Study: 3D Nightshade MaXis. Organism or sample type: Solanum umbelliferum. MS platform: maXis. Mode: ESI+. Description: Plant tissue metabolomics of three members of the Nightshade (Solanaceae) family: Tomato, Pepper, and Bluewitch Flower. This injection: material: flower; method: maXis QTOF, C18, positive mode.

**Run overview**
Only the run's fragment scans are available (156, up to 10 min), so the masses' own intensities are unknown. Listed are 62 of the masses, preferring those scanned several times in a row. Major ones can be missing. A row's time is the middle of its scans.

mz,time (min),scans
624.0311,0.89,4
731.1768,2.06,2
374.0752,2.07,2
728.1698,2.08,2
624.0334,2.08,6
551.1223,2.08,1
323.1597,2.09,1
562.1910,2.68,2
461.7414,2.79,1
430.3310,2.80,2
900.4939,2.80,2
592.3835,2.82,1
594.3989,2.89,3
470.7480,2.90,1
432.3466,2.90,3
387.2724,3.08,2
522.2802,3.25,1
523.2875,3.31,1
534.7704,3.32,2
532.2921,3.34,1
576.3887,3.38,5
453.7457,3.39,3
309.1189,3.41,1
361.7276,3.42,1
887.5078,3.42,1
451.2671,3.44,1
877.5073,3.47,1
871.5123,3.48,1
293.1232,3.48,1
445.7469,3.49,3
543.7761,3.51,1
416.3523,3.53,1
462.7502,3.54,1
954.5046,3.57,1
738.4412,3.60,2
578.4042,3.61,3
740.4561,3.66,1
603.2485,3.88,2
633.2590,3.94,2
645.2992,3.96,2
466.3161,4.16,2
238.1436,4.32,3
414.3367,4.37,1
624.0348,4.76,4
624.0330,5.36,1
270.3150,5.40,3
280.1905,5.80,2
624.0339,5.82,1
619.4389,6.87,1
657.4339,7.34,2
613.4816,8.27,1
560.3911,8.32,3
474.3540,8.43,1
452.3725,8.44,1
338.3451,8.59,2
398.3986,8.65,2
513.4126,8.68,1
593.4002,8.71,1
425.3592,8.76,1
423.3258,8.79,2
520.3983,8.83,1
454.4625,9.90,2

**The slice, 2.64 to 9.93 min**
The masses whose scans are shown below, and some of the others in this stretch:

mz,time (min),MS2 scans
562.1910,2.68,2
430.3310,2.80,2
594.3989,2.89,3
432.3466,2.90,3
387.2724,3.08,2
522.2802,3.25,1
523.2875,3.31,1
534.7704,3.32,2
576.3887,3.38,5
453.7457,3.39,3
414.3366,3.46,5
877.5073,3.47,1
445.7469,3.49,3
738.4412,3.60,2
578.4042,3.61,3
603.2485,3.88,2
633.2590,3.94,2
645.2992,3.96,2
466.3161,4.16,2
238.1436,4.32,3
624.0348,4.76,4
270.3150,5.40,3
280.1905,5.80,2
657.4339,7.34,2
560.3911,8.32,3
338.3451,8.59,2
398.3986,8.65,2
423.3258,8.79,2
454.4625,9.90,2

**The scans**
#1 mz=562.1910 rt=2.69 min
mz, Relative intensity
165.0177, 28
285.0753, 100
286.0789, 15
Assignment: Candidate ion formulas, none certain: C27H32NO12+, score 0.61. Under C27H32NO12+: fragments: 285.0753 C16H13O5+, 165.0177 C8H5O4+.

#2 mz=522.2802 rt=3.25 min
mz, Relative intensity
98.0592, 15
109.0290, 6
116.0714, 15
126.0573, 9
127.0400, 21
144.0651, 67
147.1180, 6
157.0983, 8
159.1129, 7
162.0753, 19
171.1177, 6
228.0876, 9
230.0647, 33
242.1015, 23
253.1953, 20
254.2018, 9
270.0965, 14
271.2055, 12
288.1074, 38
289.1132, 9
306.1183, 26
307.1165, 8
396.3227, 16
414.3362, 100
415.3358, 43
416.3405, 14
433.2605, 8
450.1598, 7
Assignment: Fragments with one fitting formula: 171.1177 C13H15+, 147.1180 C11H15+, 144.0651 C6H10NO3+, 116.0714 C5H10NO2+.

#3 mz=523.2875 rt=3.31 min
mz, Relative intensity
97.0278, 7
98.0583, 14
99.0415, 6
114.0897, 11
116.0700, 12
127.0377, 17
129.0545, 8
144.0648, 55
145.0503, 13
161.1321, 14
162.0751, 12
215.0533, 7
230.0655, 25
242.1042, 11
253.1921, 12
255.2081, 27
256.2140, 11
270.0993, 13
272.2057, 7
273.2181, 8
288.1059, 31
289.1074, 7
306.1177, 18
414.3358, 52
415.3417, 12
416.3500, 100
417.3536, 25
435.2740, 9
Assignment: Fragments with one fitting formula: 161.1321 C12H17+, 116.0700 C5H10NO2+.

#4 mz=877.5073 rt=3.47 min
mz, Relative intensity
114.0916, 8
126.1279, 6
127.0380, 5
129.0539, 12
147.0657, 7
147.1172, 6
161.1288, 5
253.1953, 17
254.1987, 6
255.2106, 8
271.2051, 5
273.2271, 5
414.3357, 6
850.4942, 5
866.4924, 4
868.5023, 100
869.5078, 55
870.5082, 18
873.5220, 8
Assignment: Fragments with one fitting formula: 147.1172 C11H15+, 126.1279 C8H16N+.

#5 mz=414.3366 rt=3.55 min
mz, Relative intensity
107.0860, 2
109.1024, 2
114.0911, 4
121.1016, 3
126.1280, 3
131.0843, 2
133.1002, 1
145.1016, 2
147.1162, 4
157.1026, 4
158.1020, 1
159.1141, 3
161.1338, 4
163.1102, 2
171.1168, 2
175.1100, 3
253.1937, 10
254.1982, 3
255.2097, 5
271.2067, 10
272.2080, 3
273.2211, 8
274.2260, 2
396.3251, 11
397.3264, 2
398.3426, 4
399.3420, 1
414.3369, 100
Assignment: Losses: H2O (water) to 396.3251. Formula C27H43NO2, ion [M+H]+. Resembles Solasodine (CC1CCC2(NC1)OC1CC3C4CC=C5CC(O)CCC5(C)C4CCC3(C)C1C2C) but not peak for peak; possibly an isomer.

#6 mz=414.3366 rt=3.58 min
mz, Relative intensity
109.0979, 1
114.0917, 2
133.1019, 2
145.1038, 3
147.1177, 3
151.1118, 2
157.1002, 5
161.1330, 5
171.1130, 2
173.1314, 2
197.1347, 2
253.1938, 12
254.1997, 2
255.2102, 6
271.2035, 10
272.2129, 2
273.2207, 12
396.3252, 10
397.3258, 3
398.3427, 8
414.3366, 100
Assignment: Assigned product ions: 273.2207 C19H29O+, 253.1938 C19H25+. Ion formula C27H44NO2+; adduct and structure open. (p = 1.00)

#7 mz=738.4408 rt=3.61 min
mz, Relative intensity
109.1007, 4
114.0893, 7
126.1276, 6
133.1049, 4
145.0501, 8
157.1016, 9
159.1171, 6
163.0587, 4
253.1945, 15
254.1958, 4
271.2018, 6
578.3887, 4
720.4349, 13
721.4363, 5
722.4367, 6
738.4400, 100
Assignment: Assigned product ions: 720.4349 C39H62NO11+, 253.1945 C19H25+, 159.1171 C12H15+, 157.1016 C12H13+, 145.0501 C6H9O4+, 126.1276 C8H16N+. Ion C39H64NO12+, likely [M+H]+ of C39H63NO12; structure open. (p = 0.90). Class: Steroids and steroid derivatives.
Structure candidates for C39H63NO12 [M+H]+, most likely first:
- CC1CCC2(NC1)OC1CC3C4CC=C5CC(OC6OC(CO)C(O)C(OC7OC(CO)C(O)C(O)C7O)C6O)CCC5(C)C4CCC3(C)C1C2C 0.15
- CC1CCC2(NC1)OC1CC3C4CC=C5CC(OC6OC(CO)C(OC7OC(CO)C(O)C(O)C7O)C(O)C6O)CCC5(C)C4CCC3(C)C1C2C (in silico) 0.08
- CC1CCC2(NC1)OC1CC3C4CC=C5CC(OC6OC(COC7OC(CO)C(O)C(O)C7O)C(O)C(O)C6O)CCC5(C)C4CCC3(C)C1C2C (in silico) 0.03
- none of these 0.74

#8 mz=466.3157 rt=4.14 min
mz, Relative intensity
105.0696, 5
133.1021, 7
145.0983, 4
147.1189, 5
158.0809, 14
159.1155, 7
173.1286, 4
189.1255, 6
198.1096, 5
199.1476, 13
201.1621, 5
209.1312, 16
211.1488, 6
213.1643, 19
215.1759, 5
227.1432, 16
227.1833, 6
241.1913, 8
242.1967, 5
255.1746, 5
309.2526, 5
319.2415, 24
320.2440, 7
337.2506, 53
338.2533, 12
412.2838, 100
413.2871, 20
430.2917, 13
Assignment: Peaks explained: 412.2838 C26H38NO3+, 337.2506 C24H33O+, 319.2415 C24H31+, 213.1643 C16H21+. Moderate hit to glycocholic acid, OC1CC2CC(O)CCC2(C)C2CC(O)C3(C)C(C(C)CCC(=O)NCC(=O)O)CCC3C12; C26H43NO6 as [M+H]+. The formula is firmer than the structure. The spectrum does not separate it from glycohyocholic acid (CC(CCC(=O)NCC(=O)O)C1CCC2C3C(O)C(O)C4CC(O)CCC4(C)C3CCC12C).

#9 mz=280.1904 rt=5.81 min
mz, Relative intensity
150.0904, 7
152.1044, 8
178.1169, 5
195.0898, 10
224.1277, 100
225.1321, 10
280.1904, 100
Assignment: Assigned ions: 224.1277 C12H18NO3+, 150.0904 C9H12NO+. Ion C16H26NO3+, likely [M+H]+ of C16H25NO3; structure open. (p = 0.97)

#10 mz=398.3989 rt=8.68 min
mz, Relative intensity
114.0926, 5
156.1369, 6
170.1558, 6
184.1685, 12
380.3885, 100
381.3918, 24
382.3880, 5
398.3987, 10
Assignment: Assigned ions: 380.3885 C25H50NO+, 184.1685 C11H22NO+. Ion formula C25H52NO2+; adduct and structure open. (p = 0.96).
Structure candidates for C25H51NO2 [M+H]+, most likely first:
- 22-(propylamino)docosanoic acid, CCCNCCCCCCCCCCCCCCCCCCCCCC(=O)O 0.17
- none of these 0.83

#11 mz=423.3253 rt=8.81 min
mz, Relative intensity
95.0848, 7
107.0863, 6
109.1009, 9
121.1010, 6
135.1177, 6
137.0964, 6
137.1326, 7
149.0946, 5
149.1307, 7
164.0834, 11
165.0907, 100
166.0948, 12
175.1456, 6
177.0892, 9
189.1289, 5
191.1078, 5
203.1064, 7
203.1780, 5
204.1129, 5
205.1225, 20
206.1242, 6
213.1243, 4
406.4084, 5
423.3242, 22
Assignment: Best ion formula, uncertain: C29H43O2+. (p = 0.69).
Structure candidates, most likely first:
- Vatiquinone, CC(C)=CCCC(C)=CCCC(C)=CCCC(C)(O)CCC1=C(C)C(=O)C(C)=C(C)C1=O as [M+H-H2O]+ 0.07
- CC(C=CC1C(C)CCCC1(C)C)=CC=CC1(C)CCc2c(C)c(O)c(C)c(C)c2O1 as [M+H]+ 0.06
- CC(C)=CCCC(C)=CCCC(C)=CC=CC1(C)CCc2c(C)c(O)c(C)c(C)c2O1 as [M+H]+ (in silico) 0.04
- none of these 0.83

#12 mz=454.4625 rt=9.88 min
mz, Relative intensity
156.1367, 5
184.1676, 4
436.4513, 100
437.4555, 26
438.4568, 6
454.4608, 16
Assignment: Ion C29H60NO2+, likely [M+H]+ of C29H59NO2; structure open. (p = 0.97). Class: Fatty Acyls.
Structure candidates for C29H59NO2 [M+H]+, most likely first:
- CCCCCCCCCCCCCCCCCCCCCC(O)CC(=O)NCCCCC (in silico) 0.13
- CCCCCNC(=O)CCCCCCCCCCCCCCCCCCCCCCCO (in silico) 0.08
- none of these 0.79

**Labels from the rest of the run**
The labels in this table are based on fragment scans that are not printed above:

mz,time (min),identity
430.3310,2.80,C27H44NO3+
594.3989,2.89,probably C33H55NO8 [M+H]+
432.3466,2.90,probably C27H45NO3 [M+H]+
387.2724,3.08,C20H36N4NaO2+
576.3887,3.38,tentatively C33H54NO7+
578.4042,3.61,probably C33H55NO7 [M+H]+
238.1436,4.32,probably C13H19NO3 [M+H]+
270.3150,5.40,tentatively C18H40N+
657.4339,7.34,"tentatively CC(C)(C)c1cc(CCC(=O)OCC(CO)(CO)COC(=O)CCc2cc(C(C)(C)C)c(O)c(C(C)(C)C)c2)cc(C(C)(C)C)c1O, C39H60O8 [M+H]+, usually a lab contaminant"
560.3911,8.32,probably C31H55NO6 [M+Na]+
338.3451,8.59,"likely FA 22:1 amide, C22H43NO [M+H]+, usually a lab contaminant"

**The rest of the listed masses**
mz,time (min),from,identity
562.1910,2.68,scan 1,not assigned
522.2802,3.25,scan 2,not assigned
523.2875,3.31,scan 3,not assigned
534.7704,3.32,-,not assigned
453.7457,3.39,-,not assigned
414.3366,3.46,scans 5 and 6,"tentatively Solasodine or an isomer, C27H43NO2 [M+H]+"
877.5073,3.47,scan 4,not assigned
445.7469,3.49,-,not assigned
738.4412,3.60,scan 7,probably C39H63NO12 [M+H]+
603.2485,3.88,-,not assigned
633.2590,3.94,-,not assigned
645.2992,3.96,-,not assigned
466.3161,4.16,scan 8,"tentatively glycocholic acid or an isomer, C26H43NO6 [M+H]+"
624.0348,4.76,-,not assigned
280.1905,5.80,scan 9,probably C16H25NO3 [M+H]+
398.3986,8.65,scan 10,C25H52NO2+
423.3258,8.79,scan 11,tentatively C29H43O2+
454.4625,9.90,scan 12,probably C29H59NO2 [M+H]+